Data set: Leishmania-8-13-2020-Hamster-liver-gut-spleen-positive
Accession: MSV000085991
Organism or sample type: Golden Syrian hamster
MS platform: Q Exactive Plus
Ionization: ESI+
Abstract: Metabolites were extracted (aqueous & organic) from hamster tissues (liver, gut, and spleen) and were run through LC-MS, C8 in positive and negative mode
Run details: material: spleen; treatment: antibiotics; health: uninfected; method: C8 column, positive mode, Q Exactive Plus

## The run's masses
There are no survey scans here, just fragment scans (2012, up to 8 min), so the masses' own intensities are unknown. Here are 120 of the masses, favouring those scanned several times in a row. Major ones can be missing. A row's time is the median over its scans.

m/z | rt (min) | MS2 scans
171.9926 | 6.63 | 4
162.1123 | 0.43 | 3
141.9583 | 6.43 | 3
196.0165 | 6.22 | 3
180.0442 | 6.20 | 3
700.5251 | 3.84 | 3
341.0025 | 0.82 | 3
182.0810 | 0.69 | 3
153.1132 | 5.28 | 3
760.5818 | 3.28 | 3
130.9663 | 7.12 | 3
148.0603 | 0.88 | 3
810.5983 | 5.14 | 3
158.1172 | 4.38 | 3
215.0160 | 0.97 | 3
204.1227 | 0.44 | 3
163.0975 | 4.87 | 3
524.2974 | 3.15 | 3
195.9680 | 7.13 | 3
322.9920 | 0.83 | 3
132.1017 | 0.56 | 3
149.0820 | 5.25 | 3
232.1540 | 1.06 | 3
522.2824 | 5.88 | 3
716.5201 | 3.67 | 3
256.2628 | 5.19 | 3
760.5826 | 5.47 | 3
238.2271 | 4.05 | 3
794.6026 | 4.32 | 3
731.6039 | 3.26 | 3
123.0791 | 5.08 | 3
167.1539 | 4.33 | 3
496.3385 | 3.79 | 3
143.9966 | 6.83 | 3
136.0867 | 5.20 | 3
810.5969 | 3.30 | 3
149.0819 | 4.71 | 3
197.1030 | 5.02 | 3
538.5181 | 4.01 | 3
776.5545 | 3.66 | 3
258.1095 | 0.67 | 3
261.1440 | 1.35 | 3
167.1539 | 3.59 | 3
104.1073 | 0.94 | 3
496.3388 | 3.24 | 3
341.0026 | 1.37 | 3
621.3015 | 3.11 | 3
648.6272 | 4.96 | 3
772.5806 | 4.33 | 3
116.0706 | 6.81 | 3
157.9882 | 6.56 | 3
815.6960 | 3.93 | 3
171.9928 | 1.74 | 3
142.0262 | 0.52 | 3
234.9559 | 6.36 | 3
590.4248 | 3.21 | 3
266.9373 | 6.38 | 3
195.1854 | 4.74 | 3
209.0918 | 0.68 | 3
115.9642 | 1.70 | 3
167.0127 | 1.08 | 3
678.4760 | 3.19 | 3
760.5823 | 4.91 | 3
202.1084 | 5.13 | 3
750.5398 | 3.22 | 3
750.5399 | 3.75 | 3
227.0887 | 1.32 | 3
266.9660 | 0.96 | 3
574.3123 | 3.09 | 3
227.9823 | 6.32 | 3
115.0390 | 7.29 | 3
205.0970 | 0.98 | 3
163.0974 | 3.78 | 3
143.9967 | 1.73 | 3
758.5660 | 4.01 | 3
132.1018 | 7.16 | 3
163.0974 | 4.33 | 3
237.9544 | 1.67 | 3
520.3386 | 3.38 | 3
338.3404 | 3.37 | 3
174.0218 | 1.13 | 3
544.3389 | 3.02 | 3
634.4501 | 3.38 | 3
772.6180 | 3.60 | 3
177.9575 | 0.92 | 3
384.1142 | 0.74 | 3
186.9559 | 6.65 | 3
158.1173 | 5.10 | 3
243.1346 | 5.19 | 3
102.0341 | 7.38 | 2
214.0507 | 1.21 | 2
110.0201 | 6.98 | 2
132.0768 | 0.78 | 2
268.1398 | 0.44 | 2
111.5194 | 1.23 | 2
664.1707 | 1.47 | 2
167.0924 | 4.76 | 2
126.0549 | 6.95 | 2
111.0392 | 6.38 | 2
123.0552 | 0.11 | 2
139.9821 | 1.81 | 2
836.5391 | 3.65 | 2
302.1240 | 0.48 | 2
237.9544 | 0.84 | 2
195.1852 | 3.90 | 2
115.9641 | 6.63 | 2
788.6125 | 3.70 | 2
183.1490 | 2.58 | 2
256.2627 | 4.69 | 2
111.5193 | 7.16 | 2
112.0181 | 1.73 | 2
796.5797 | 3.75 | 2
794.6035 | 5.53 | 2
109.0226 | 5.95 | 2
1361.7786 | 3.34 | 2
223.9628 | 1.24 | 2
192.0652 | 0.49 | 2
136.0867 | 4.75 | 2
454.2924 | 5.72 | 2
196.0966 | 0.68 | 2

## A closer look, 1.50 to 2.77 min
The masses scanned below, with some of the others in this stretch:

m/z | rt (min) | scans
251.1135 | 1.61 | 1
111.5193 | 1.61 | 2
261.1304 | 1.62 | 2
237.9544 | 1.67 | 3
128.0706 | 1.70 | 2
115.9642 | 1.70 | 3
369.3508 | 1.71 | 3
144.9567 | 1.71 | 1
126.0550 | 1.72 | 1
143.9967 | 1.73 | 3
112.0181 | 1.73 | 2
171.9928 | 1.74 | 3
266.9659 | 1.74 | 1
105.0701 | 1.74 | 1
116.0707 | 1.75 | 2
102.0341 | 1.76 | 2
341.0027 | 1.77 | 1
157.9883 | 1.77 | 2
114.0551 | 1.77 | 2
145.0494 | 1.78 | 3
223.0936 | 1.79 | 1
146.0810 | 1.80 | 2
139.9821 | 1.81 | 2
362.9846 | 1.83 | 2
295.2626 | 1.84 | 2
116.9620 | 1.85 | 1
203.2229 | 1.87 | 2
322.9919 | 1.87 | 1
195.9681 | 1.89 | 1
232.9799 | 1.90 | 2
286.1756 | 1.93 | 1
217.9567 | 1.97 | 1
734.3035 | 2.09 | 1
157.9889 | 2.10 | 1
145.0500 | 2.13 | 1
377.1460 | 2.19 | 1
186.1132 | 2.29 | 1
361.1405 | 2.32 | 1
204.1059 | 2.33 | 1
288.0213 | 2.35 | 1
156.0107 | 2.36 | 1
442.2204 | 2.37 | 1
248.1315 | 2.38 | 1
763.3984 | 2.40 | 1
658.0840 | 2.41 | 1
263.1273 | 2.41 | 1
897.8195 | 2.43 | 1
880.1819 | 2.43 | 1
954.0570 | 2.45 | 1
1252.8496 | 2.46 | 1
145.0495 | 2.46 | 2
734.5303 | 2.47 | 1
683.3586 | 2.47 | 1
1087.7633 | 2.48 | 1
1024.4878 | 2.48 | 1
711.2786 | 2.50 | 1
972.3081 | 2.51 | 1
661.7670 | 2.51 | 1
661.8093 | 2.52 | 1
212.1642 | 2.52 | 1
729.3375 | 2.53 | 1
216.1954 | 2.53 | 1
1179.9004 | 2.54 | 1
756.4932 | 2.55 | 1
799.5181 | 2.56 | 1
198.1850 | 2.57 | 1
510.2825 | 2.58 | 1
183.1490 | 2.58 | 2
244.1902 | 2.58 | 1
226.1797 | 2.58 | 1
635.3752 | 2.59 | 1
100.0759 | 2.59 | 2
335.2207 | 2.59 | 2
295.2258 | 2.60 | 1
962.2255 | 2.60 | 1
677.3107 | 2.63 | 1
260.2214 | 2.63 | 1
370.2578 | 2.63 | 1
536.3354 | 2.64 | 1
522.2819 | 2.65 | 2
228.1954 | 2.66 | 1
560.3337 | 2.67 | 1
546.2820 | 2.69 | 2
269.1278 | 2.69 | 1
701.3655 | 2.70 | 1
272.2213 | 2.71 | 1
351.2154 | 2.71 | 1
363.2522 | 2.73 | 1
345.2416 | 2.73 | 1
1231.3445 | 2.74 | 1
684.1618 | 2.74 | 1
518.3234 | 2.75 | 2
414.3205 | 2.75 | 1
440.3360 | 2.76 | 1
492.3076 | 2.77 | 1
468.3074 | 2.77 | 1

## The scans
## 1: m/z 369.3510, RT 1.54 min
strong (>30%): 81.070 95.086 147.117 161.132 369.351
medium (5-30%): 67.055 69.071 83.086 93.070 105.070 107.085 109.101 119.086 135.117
Precursor ion composition C27H45+; no structure assigned.
Peak assignments:
  67.055 = C5H7+
  69.071 = C5H9+
  81.070 = C6H9+
  83.086 = C6H11+
  93.070 = C7H9+
  95.086 = C7H11+
  105.070 = C8H9+
  107.085 = C8H11+
  109.101 = C8H13+
  119.086 = C9H11+
  135.117 = C10H15+
  147.117 = C11H15+
  161.132 = C12H17+
  369.351 = C27H45+ precursor

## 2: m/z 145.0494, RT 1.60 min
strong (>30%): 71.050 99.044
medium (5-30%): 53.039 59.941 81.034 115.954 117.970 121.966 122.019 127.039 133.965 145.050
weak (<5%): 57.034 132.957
The ion is C6H9O4+. Estimated probability 1.00.
Peak assignments:
  53.039 = C4H5+ (loss of C2H4O4)
  57.034 = C3H5O+ (loss of C3H4O3)
  71.050 = C4H7O+ (loss of C2H2O3)
  81.034 = C5H5O+ (loss of CH2O2 + H2O)
  99.044 = C5H7O2+ (loss of CH2O2)
  127.039 = C6H7O3+ (loss of H2O)
  145.050 = C6H9O4+ precursor

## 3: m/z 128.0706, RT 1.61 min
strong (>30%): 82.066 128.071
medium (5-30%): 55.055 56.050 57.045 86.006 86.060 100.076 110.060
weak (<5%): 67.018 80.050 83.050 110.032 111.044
The ion is C6H10NO2+. Estimated probability 1.00.
Peak assignments:
  55.055 = C4H7+ (loss of C2H3NO2)
  56.050 = C3H6N+ (loss of C3H4O2)
  82.066 = C5H8N+ (loss of CH2O2)
  83.050 = C5H7O+ (loss of CH3NO)
  86.060 = C4H8NO+ (loss of C2H2O)
  100.076 = C5H10NO+ (loss of CO)
  110.060 = C6H8NO+ (loss of H2O)
  128.071 = C6H10NO2+ precursor

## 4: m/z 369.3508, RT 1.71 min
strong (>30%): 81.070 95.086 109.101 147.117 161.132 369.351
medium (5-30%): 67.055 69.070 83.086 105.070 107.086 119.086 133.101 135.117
Precursor ion composition C27H45+; no structure assigned.
Peak assignments:
  67.055 = C5H7+
  69.070 = C5H9+
  81.070 = C6H9+
  83.086 = C6H11+
  95.086 = C7H11+
  105.070 = C8H9+
  107.086 = C8H11+
  109.101 = C8H13+
  119.086 = C9H11+
  133.101 = C10H13+
  135.117 = C10H15+
  147.117 = C11H15+
  161.132 = C12H17+
  369.351 = C27H45+ precursor

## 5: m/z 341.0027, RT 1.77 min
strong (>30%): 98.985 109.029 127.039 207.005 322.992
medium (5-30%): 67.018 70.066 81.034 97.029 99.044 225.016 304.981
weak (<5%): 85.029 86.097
Likely formula C6H14O12P2 ([M+H]+, ion C6H15O12P2+). Estimated probability 0.98. Likely class: Organooxygen compounds.
Peak assignments:
  67.018 = C4H3O+
  81.034 = C5H5O+
  85.029 = C4H5O2+
  97.029 = C5H5O2+
  98.985 = H4O4P+
  99.044 = C5H7O2+
  109.029 = C6H5O2+
  127.039 = C6H7O3+
  322.992 = C6H13O11P2+ (loss of H2O)
Candidates for C6H14O12P2 [M+H]+, with the chance of each:
  1,6-di-O-phosphono-fructose, O=C(COP(=O)(O)O)C(O)C(O)C(O)COP(=O)(O)O: 0.16
  Fosfructose, O=P(O)(O)OCC1OC(O)(COP(=O)(O)O)C(O)C1O: 0.14
  1D-Myo-inositol 1,3-bisphosphate, O=P(O)(O)OC1C(O)C(O)C(O)C(OP(=O)(O)O)C1O: 0.09
  Glucose-1,6-diphosphate, O=P(O)(O)OCC1OC(OP(=O)(O)O)C(O)C(O)C1O: 0.07
  O=P(O)(O)OCC1OC(O)C(OP(=O)(O)O)C(O)C1O (in silico): 0.04
  other: 0.50

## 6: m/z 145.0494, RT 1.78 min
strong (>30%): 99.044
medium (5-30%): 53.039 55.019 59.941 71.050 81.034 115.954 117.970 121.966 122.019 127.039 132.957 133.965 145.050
The ion is C6H9O4+. Estimated probability 1.00.
Peak assignments:
  53.039 = C4H5+ (loss of C2H4O4)
  55.019 = C3H3O+ (loss of C3H6O3)
  71.050 = C4H7O+ (loss of C2H2O3)
  81.034 = C5H5O+ (loss of CH2O2 + H2O)
  99.044 = C5H7O2+ (loss of CH2O2)
  127.039 = C6H7O3+ (loss of H2O)
  145.050 = C6H9O4+ precursor

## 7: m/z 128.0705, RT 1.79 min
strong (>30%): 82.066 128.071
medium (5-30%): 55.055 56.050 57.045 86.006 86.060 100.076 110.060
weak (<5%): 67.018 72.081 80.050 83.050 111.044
The ion is C6H10NO2+. Estimated probability 1.00.
Peak assignments:
  55.055 = C4H7+ (loss of C2H3NO2)
  56.050 = C3H6N+ (loss of C3H4O2)
  82.066 = C5H8N+ (loss of CH2O2)
  86.060 = C4H8NO+ (loss of C2H2O)
  100.076 = C5H10NO+ (loss of CO)
  110.060 = C6H8NO+ (loss of H2O)
  111.044 = C6H7O2+ (loss of NH3)
  128.071 = C6H10NO2+ precursor

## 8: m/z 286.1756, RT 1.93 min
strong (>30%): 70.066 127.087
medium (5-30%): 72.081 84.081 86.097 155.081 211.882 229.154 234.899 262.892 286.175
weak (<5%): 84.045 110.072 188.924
Likely formula C13H23N3O4 ([M+H]+, ion C13H24N3O4+). Estimated probability 0.98.
Peak assignments:
  70.066 = C4H8N+
  72.081 = C4H10N+
  84.045 = C4H6NO+
  84.081 = C5H10N+
  86.097 = C5H12N+
  127.087 = C6H11N2O+
  155.081 = C7H11N2O2+
  286.175 = C13H24N3O4+ precursor
Candidates for C13H23N3O4 [M+H]+, with the chance of each:
  Gly-Pro-Ile, CCC(C)C(NC(=O)C1CCCN1C(=O)CN)C(=O)O: 0.16
  Gly-Pro-Leu, CC(C)CC(NC(=O)C1CCCN1C(=O)CN)C(=O)O: 0.10
  other: 0.74

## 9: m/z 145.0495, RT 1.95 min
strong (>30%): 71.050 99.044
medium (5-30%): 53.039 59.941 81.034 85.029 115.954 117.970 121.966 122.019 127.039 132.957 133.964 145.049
The ion is C6H9O4+. Estimated probability 1.00.
Peak assignments:
  53.039 = C4H5+ (loss of C2H4O4)
  71.050 = C4H7O+ (loss of C2H2O3)
  81.034 = C5H5O+ (loss of CH2O2 + H2O)
  85.029 = C4H5O2+ (loss of C2H4O2)
  99.044 = C5H7O2+ (loss of CH2O2)
  127.039 = C6H7O3+ (loss of H2O)
  145.049 = C6H9O4+ precursor

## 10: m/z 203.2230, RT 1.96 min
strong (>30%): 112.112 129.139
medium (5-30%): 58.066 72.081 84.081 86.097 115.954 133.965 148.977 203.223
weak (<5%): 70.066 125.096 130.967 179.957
Putatively Spermine (C10H26N4, [M+H]+): NCCCNCCCCNCCCN.
Peak assignments:
  58.066 = C3H8N+
  70.066 = C4H8N+
  72.081 = C4H10N+
  84.081 = C5H10N+
  129.139 = C7H17N2+ from *CCCCNCCCN
  203.223 = C10H27N4+ precursor

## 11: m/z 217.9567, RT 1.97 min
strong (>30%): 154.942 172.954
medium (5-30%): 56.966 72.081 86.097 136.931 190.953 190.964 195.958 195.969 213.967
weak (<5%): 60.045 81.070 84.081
No confident match or formula.

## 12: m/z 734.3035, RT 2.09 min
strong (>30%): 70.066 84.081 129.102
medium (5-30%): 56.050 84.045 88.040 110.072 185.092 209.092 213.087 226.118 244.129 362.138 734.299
The ion is C29H48N7O13S+. Estimated probability 0.95.
Peak assignments:
  56.050 = C3H6N+
  70.066 = C4H8N+
  84.045 = C4H6NO+
  84.081 = C5H10N+
  88.040 = C3H6NO2+
  110.072 = C5H8N3+
  129.102 = C6H13N2O+
  185.092 = C8H13N2O3+
  209.092 = C10H13N2O3+
  213.087 = C9H13N2O4+
  226.118 = C10H16N3O3+
  734.299 = C29H48N7O13S+ precursor

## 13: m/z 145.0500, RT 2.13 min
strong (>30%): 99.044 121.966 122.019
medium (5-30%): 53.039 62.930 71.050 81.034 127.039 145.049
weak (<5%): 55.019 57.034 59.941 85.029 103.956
The ion is C6H9O4+. Estimated probability 0.99.
Peak assignments:
  53.039 = C4H5+ (loss of C2H4O4)
  55.019 = C3H3O+ (loss of C3H6O3)
  57.034 = C3H5O+ (loss of C3H4O3)
  71.050 = C4H7O+ (loss of C2H2O3)
  81.034 = C5H5O+ (loss of CH2O2 + H2O)
  85.029 = C4H5O2+ (loss of C2H4O2)
  99.044 = C5H7O2+ (loss of CH2O2)
  127.039 = C6H7O3+ (loss of H2O)
  145.049 = C6H9O4+ precursor

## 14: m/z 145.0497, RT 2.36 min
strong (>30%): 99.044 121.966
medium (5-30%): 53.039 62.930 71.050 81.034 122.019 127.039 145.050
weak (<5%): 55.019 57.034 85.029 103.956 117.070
The ion is C6H9O4+. Estimated probability 0.99.
Peak assignments:
  53.039 = C4H5+ (loss of C2H4O4)
  57.034 = C3H5O+ (loss of C3H4O3)
  71.050 = C4H7O+ (loss of C2H2O3)
  81.034 = C5H5O+ (loss of CH2O2 + H2O)
  99.044 = C5H7O2+ (loss of CH2O2)
  127.039 = C6H7O3+ (loss of H2O)
  145.050 = C6H9O4+ precursor

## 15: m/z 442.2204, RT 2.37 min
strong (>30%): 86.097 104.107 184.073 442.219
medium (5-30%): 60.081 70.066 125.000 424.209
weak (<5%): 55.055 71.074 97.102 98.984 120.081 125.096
Likely formula C18H36NO9P ([M+H]+, ion C18H37NO9P+). Estimated probability 0.90. Likely class: Glycerophospholipids.
Peak assignments:
  60.081 = C3H10N+
  70.066 = C4H8N+
  86.097 = C5H12N+
  97.102 = C7H13+
  104.107 = C5H14NO+
  125.000 = C2H6O4P+
  125.096 = C8H13O+
  184.073 = C5H15NO4P+
  442.219 = C18H37NO9P+ precursor

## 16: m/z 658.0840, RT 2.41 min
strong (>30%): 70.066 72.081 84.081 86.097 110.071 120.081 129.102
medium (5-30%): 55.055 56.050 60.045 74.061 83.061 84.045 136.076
Low-mass fragments fit 136.076 C8H10NO+, 120.081 C8H10N+, 110.071 C5H8N3+, 86.097 C5H12N+, 84.081 C5H10N+, 84.045 C4H6NO+, 83.061 C4H7N2+, 74.061 C3H8NO+, 72.081 C4H10N+, 70.066 C4H8N+, 60.045 C2H6NO+, 56.050 C3H6N+, 55.055 C4H7+. Often a marker: 136.076 (tyrosine immonium), 120.081 (phenylalanine immonium), 110.071 (histidine immonium); isomers are possible.

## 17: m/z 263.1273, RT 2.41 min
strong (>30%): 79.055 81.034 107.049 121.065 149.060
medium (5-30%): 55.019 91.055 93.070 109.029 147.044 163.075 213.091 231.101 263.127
The ion is C15H19O4+. Estimated probability 0.97.
Peak assignments:
  55.019 = C3H3O+
  79.055 = C6H7+
  81.034 = C5H5O+
  91.055 = C7H7+
  93.070 = C7H9+
  107.049 = C7H7O+
  109.029 = C6H5O2+
  121.065 = C8H9O+
  147.044 = C9H7O2+
  149.060 = C9H9O2+
  163.075 = C10H11O2+
  213.091 = C14H13O2+
  231.101 = C14H15O3+ (loss of CH4O)
  263.127 = C15H19O4+ precursor

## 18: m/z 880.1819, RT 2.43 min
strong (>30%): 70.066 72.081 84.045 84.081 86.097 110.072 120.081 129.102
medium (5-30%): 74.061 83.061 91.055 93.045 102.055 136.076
Low-mass fragments fit 136.076 C8H10NO+, 120.081 C8H10N+, 110.072 C5H8N3+, 102.055 C4H8NO2+, 93.045 C5H5N2+, 91.055 C7H7+, 86.097 C5H12N+, 84.081 C5H10N+, 84.045 C4H6NO+, 83.061 C4H7N2+, 74.061 C3H8NO+, 72.081 C4H10N+, 70.066 C4H8N+. Often a marker: 136.076 (tyrosine immonium), 120.081 (phenylalanine immonium), 110.072 (histidine immonium); isomers are possible.

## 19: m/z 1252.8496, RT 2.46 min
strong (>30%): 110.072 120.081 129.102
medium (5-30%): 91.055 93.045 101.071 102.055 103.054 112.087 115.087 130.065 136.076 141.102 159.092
Low-mass fragments fit 159.092 C10H11N2+, 136.076 C8H10NO+, 130.065 C9H8N+, 120.081 C8H10N+, 115.087 C5H11N2O+, 110.072 C5H8N3+, 103.054 C8H7+, 102.055 C4H8NO2+, 101.071 C4H9N2O+, 93.045 C5H5N2+, 91.055 C7H7+. Often a marker: 136.076 (tyrosine immonium), 120.081 (phenylalanine immonium), 110.072 (histidine immonium); isomers are possible.

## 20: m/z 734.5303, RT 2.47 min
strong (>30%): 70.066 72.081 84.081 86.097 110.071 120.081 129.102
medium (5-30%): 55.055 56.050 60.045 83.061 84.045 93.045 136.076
Low-mass fragments fit 136.076 C8H10NO+, 120.081 C8H10N+, 110.071 C5H8N3+, 93.045 C5H5N2+, 86.097 C5H12N+, 84.081 C5H10N+, 84.045 C4H6NO+, 83.061 C4H7N2+, 72.081 C4H10N+, 70.066 C4H8N+, 60.045 C2H6NO+, 56.050 C3H6N+, 55.055 C4H7+. Often a marker: 136.076 (tyrosine immonium), 120.081 (phenylalanine immonium), 110.071 (histidine immonium); isomers are possible. Candidate ion formulas, none certain: C41H72N3O8+, score 0.32.

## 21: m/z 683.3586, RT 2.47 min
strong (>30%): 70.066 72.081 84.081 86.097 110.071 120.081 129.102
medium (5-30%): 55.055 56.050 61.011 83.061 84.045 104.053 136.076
Best ion formula, uncertain: C31H51N6O11+. This spectrum alone may not be enough to confirm it. Estimated probability 0.61.
Peak assignments:
  55.055 = C4H7+
  56.050 = C3H6N+
  70.066 = C4H8N+
  72.081 = C4H10N+
  83.061 = C4H7N2+
  84.045 = C4H6NO+
  84.081 = C5H10N+
  86.097 = C5H12N+
  110.071 = C5H8N3+
  120.081 = C8H10N+
  129.102 = C6H13N2O+
  136.076 = C8H10NO+

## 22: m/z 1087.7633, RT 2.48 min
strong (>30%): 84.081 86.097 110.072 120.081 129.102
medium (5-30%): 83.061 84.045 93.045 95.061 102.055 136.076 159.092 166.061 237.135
Low-mass fragments fit 159.092 C10H11N2+, 120.081 C8H10N+, 110.072 C5H8N3+, 102.055 C4H8NO2+, 95.061 C5H7N2+, 93.045 C5H5N2+, 86.097 C5H12N+, 84.081 C5H10N+, 84.045 C4H6NO+, 83.061 C4H7N2+. Often a marker: 120.081 (phenylalanine immonium), 110.072 (histidine immonium), 86.097 (leucine or isoleucine immonium); isomers are possible.

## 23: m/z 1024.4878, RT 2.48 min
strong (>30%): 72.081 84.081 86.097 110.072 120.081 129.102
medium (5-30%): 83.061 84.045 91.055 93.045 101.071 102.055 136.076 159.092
Low-mass fragments fit 159.092 C10H11N2+, 136.076 C8H10NO+, 120.081 C8H10N+, 110.072 C5H8N3+, 102.055 C4H8NO2+, 101.071 C4H9N2O+, 93.045 C5H5N2+, 91.055 C7H7+, 86.097 C5H12N+, 84.081 C5H10N+, 84.045 C4H6NO+, 83.061 C4H7N2+, 72.081 C4H10N+. Often a marker: 136.076 (tyrosine immonium), 120.081 (phenylalanine immonium), 110.072 (histidine immonium); isomers are possible.

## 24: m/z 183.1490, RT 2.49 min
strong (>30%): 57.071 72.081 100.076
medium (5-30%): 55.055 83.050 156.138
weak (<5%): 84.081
The ion is C10H19N2O+. Estimated probability 1.00.
Peak assignments:
  55.055 = C4H7+
  57.071 = C4H9+
  72.081 = C4H10N+
  83.050 = C5H7O+
  100.076 = C5H10NO+ (loss of C5H9N)
  156.138 = C9H18NO+ (loss of HCN)

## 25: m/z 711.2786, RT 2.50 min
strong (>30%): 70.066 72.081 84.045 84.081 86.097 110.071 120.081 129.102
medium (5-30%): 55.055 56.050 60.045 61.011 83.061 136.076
Low-mass fragments fit 136.076 C8H10NO+, 120.081 C8H10N+, 110.071 C5H8N3+, 86.097 C5H12N+, 84.081 C5H10N+, 84.045 C4H6NO+, 83.061 C4H7N2+, 72.081 C4H10N+, 70.066 C4H8N+, 60.045 C2H6NO+, 56.050 C3H6N+, 55.055 C4H7+. Often a marker: 136.076 (tyrosine immonium), 120.081 (phenylalanine immonium), 110.071 (histidine immonium); isomers are possible.

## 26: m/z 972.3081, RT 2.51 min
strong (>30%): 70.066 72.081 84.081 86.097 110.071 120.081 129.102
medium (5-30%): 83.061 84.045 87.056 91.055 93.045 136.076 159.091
Low-mass fragments fit 159.091 C10H11N2+, 136.076 C8H10NO+, 120.081 C8H10N+, 110.071 C5H8N3+, 93.045 C5H5N2+, 91.055 C7H7+, 87.056 C3H7N2O+, 86.097 C5H12N+, 84.081 C5H10N+, 84.045 C4H6NO+, 83.061 C4H7N2+, 72.081 C4H10N+, 70.066 C4H8N+. Often a marker: 136.076 (tyrosine immonium), 120.081 (phenylalanine immonium), 110.071 (histidine immonium); isomers are possible.

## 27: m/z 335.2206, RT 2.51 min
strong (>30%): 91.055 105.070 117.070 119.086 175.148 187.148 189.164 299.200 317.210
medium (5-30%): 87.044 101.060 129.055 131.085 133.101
The ion is C20H31O4+. Estimated probability 1.00.
Peak assignments:
  87.044 = C4H7O2+
  91.055 = C7H7+
  101.060 = C5H9O2+
  105.070 = C8H9+
  117.070 = C9H9+
  119.086 = C9H11+
  129.055 = C6H9O3+
  131.085 = C10H11+
  133.101 = C10H13+
  175.148 = C13H19+
  187.148 = C14H19+
  189.164 = C14H21+
  299.200 = C20H27O2+ (loss of 2 H2O)

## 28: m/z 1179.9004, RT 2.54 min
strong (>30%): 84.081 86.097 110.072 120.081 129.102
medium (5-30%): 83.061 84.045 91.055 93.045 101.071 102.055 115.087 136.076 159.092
Low-mass fragments fit 159.092 C10H11N2+, 120.081 C8H10N+, 115.087 C5H11N2O+, 110.072 C5H8N3+, 102.055 C4H8NO2+, 101.071 C4H9N2O+, 93.045 C5H5N2+, 91.055 C7H7+, 86.097 C5H12N+, 84.081 C5H10N+, 84.045 C4H6NO+, 83.061 C4H7N2+. Often a marker: 120.081 (phenylalanine immonium), 110.072 (histidine immonium), 86.097 (leucine or isoleucine immonium); isomers are possible.

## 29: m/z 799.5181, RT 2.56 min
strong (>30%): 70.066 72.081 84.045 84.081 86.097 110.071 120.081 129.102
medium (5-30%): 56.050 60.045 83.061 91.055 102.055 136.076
Low-mass fragments fit 120.081 C8H10N+, 110.071 C5H8N3+, 102.055 C4H8NO2+, 91.055 C7H7+, 86.097 C5H12N+, 84.081 C5H10N+, 84.045 C4H6NO+, 83.061 C4H7N2+, 72.081 C4H10N+, 70.066 C4H8N+, 60.045 C2H6NO+, 56.050 C3H6N+. Often a marker: 120.081 (phenylalanine immonium), 110.071 (histidine immonium), 84.081 (lysine or pipecolate immonium); isomers are possible.

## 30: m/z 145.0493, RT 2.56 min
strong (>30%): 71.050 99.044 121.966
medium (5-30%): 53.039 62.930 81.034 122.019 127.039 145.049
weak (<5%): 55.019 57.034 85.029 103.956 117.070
The ion is C6H9O4+. Estimated probability 0.99.
Peak assignments:
  53.039 = C4H5+ (loss of C2H4O4)
  57.034 = C3H5O+ (loss of C3H4O3)
  71.050 = C4H7O+ (loss of C2H2O3)
  81.034 = C5H5O+ (loss of CH2O2 + H2O)
  99.044 = C5H7O2+ (loss of CH2O2)
  127.039 = C6H7O3+ (loss of H2O)
  145.049 = C6H9O4+ precursor

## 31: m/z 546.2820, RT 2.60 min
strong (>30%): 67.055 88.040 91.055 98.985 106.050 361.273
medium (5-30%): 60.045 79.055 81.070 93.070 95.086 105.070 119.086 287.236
Lipid LPS 20:4 (C26H44NO9P, [M+H]+); chains and positions are not fixed. Estimated probability 0.90.
Peak assignments:
  60.045 = C2H6NO+
  67.055 = C5H7+
  79.055 = C6H7+
  81.070 = C6H9+
  88.040 = C3H6NO2+
  91.055 = C7H7+
  93.070 = C7H9+
  95.086 = C7H11+
  98.985 = H4O4P+
  105.070 = C8H9+
  106.050 = C3H8NO3+
  119.086 = C9H11+
  361.273 = C23H37O3+

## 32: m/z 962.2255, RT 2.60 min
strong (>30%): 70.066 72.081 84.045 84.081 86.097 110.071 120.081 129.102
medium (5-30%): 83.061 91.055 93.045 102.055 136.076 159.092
Low-mass fragments fit 159.092 C10H11N2+, 120.081 C8H10N+, 110.071 C5H8N3+, 102.055 C4H8NO2+, 93.045 C5H5N2+, 91.055 C7H7+, 86.097 C5H12N+, 84.081 C5H10N+, 84.045 C4H6NO+, 83.061 C4H7N2+, 72.081 C4H10N+, 70.066 C4H8N+. Often a marker: 120.081 (phenylalanine immonium), 110.071 (histidine immonium), 84.081 (lysine or pipecolate immonium); isomers are possible.

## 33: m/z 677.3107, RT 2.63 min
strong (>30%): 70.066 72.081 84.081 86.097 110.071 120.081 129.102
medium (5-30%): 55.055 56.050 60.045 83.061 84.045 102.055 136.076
Low-mass fragments fit 120.081 C8H10N+, 110.071 C5H8N3+, 102.055 C4H8NO2+, 86.097 C5H12N+, 84.081 C5H10N+, 84.045 C4H6NO+, 83.061 C4H7N2+, 72.081 C4H10N+, 70.066 C4H8N+, 60.045 C2H6NO+, 56.050 C3H6N+, 55.055 C4H7+. Often a marker: 120.081 (phenylalanine immonium), 110.071 (histidine immonium), 84.081 (lysine or pipecolate immonium); isomers are possible.

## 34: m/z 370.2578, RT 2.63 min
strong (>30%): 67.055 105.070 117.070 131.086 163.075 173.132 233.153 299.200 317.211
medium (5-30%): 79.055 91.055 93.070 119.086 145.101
[M+NH4]+ of C20H32O5: Prostaglandin E2, CCCCCC(O)C=CC1C(O)CC(=O)C1CC=CCCCC(=O)O, or an isomer much like it. Estimated probability 0.90.
Peak assignments:
  67.055 = C5H7+
  79.055 = C6H7+
  91.055 = C7H7+
  93.070 = C7H9+
  105.070 = C8H9+
  117.070 = C9H9+
  119.086 = C9H11+
  131.086 = C10H11+
  145.101 = C11H13+
  163.075 = C10H11O2+
  173.132 = C13H17+
  299.200 = C20H27O2+
  317.211 = C20H29O3+ (loss of 2 H2O + NH3)
Candidates for C20H32O5 [M+NH4]+, with the chance of each:
  Prostaglandin E2, CCCCCC(O)C=CC1C(O)CC(=O)C1CC=CCCCC(=O)O: 0.34
  PGI2, CCCCCC(O)C=CC1C(O)CC2OC(=CCCCC(=O)O)CC21: 0.06
  CCCCCC=CCC(O)C=CC1C(=O)CC(O)C1CCCC(=O)O: 0.06
  CCCCC(O)CC=CC1C(O)CC(=O)C1CC=CCCCC(=O)O: 0.04
  CCCCCC(O)C=CC1C(O)CC2OCC(=CCCCC(=O)O)C21: 0.03
  other: 0.47

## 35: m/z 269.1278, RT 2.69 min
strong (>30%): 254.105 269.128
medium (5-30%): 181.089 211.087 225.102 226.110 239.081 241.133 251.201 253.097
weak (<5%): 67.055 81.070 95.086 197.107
Likely formula C16H16N2O2 ([M+H]+, ion C16H17N2O2+). Estimated probability 0.89.
Peak assignments:
  67.055 = C5H7+
  81.070 = C6H9+
  95.086 = C7H11+
  197.107 = C13H13N2+ (loss of C3H4O2)
  211.087 = C13H11N2O+ (loss of C3H6O)
  225.102 = C14H13N2O+ (loss of C2H4O)
  226.110 = C14H14N2O+•
  239.081 = C14H11N2O2+ (loss of C2H6)
  241.133 = C15H17N2O+ (loss of CO)
  253.097 = C15H13N2O2+ (loss of CH4)
  254.105 = C15H14N2O2+•
  269.128 = C16H17N2O2+ precursor
Candidates for C16H16N2O2 [M+H]+, with the chance of each:
  C=C1C=C(C)c2cc3c(C)cc(O)nc3c(O)c2N1C: 0.24
  CC1=C(C)CC2=C(C1)C(=O)c1nc(C)c(C)nc1C2=O: 0.09
  CC1(C)C(=O)Nc2cc3c4c([nH]c3cc21)C(=O)CCC4 (in silico): 0.03
  other: 0.64

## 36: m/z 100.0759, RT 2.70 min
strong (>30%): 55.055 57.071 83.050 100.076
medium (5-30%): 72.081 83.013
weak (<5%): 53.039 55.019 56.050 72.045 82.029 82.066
The ion is C5H10NO+. Estimated probability 1.00.
Peak assignments:
  55.019 = C3H3O+ (loss of C2H7N)
  55.055 = C4H7+ (loss of CH3NO)
  56.050 = C3H6N+ (loss of C2H4O)
  57.071 = C4H9+ (loss of HNCO)
  72.045 = C3H6NO+ (loss of C2H4)
  72.081 = C4H10N+ (loss of CO)
  82.066 = C5H8N+ (loss of H2O)
  83.050 = C5H7O+ (loss of NH3)
  100.076 = C5H10NO+ precursor

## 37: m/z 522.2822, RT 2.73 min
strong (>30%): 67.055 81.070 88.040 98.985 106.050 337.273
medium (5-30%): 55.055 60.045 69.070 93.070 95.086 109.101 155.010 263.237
Likely formula C24H44NO9P ([M+H]+, ion C24H45NO9P+). Estimated probability 0.98.
Peak assignments:
  55.055 = C4H7+
  60.045 = C2H6NO+
  67.055 = C5H7+
  69.070 = C5H9+
  81.070 = C6H9+
  88.040 = C3H6NO2+
  93.070 = C7H9+
  95.086 = C7H11+
  98.985 = H4O4P+
  106.050 = C3H8NO3+
  109.101 = C8H13+
  155.010 = C3H8O5P+
  263.237 = C18H31O+
  337.273 = C21H37O3+

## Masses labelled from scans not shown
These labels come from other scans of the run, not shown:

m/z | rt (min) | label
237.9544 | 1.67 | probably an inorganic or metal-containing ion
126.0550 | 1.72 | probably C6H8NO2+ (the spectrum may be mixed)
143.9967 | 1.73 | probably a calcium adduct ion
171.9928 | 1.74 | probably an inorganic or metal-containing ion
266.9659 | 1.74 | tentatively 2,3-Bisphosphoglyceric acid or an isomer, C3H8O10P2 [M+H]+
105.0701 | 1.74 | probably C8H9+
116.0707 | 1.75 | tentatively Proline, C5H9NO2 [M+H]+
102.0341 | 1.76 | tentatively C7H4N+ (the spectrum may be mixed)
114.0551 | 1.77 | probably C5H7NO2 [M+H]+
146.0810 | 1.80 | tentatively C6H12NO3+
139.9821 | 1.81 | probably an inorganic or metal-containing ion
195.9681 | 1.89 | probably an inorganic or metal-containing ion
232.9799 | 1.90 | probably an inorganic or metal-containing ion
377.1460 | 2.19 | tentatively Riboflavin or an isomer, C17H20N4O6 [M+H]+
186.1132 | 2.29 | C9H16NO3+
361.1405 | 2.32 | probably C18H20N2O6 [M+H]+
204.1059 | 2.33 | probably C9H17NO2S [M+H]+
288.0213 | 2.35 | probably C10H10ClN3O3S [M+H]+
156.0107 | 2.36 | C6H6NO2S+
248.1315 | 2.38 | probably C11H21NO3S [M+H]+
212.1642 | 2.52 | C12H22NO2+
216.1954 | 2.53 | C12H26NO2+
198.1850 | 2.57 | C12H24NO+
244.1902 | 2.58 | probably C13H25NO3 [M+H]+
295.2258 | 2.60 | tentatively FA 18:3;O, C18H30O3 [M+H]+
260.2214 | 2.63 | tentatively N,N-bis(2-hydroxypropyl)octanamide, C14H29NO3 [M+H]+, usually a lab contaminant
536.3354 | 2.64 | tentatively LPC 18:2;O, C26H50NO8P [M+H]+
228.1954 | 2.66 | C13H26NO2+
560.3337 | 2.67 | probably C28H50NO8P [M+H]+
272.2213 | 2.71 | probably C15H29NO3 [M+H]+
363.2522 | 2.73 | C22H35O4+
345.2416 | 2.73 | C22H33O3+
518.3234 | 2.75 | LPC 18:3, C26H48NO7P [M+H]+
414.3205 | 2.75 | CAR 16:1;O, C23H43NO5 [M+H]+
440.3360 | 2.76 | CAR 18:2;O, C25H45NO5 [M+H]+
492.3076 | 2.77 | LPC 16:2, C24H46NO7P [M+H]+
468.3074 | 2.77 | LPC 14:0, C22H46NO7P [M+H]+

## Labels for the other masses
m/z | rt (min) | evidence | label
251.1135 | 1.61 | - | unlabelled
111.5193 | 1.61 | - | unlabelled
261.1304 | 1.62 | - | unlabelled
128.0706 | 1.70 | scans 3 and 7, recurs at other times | C6H10NO2+ (perhaps background, or a peak's tail)
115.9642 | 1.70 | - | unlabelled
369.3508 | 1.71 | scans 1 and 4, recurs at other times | C27H45+ (perhaps background, or a peak's tail)
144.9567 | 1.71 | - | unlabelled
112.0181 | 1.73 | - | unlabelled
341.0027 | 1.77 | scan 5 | probably C6H14O12P2 [M+H]+
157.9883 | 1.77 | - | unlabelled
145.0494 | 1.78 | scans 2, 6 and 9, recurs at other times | C6H9O4+ (perhaps background, or a peak's tail)
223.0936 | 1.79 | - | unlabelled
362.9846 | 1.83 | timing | probably [M+Na]+ of the molecule that gives 341.0027 (C6H14O12P2)
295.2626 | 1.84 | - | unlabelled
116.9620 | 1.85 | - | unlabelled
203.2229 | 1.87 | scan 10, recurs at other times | putatively Spermine, C10H26N4 [M+H]+ (perhaps background, or a peak's tail)
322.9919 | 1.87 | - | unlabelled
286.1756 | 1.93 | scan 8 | probably C13H23N3O4 [M+H]+
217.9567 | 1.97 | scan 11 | unlabelled
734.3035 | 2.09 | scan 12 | C29H48N7O13S+
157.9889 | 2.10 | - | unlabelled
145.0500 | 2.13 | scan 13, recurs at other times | C6H9O4+ (perhaps background, or a peak's tail)
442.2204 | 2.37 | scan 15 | probably C18H36NO9P [M+H]+
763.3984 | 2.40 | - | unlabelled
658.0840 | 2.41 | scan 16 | unlabelled
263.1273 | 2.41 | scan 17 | C15H19O4+
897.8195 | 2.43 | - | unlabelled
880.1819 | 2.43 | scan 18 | unlabelled
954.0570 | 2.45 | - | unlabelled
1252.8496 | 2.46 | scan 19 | unlabelled
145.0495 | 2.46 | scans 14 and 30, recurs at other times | C6H9O4+ (perhaps background, or a peak's tail)
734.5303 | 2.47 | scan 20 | unlabelled
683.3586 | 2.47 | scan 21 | tentatively C31H51N6O11+
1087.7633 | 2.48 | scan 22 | unlabelled
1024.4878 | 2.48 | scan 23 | unlabelled
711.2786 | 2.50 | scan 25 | unlabelled
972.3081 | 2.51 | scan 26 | unlabelled
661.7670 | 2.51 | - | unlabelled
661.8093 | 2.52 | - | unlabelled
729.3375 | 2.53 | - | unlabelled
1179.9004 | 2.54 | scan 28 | unlabelled
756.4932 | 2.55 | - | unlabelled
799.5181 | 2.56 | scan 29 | unlabelled
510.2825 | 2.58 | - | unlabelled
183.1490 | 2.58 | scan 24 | C10H19N2O+
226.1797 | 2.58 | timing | probably [M+H-H2O]+ of the molecule that gives 244.1902 (C13H25NO3)
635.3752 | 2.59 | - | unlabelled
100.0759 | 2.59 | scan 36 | C5H10NO+
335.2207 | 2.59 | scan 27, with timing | probably [M+H-H2O]+ of the molecule that gives 370.2578 (Prostaglandin E2 or an isomer)
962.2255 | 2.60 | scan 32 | unlabelled
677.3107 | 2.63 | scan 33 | unlabelled
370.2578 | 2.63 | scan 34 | Prostaglandin E2 or an isomer, C20H32O5 [M+NH4]+
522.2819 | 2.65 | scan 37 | probably C24H44NO9P [M+H]+
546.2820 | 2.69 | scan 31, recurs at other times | LPS 20:4, C26H44NO9P [M+H]+ (perhaps background, or a peak's tail)
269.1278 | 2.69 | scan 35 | probably C16H16N2O2 [M+H]+
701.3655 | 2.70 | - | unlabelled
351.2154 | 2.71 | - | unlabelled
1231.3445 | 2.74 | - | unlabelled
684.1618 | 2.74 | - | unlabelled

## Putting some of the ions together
- At 1.77 min, 2 masses probably come from one molecule, C6H14O12P2: 341.0027 [M+H]+ and 362.9846 [M+Na]+.
- At 2.58 min, 2 masses probably come from one molecule, C13H25NO3: 244.1902 [M+H]+ and 226.1797 [M+H-H2O]+.
- At 2.63 min, 2 masses probably come from one molecule, Prostaglandin E2 or an isomer (C20H32O5): 370.2578 [M+NH4]+ and 335.2207 [M+H-H2O]+.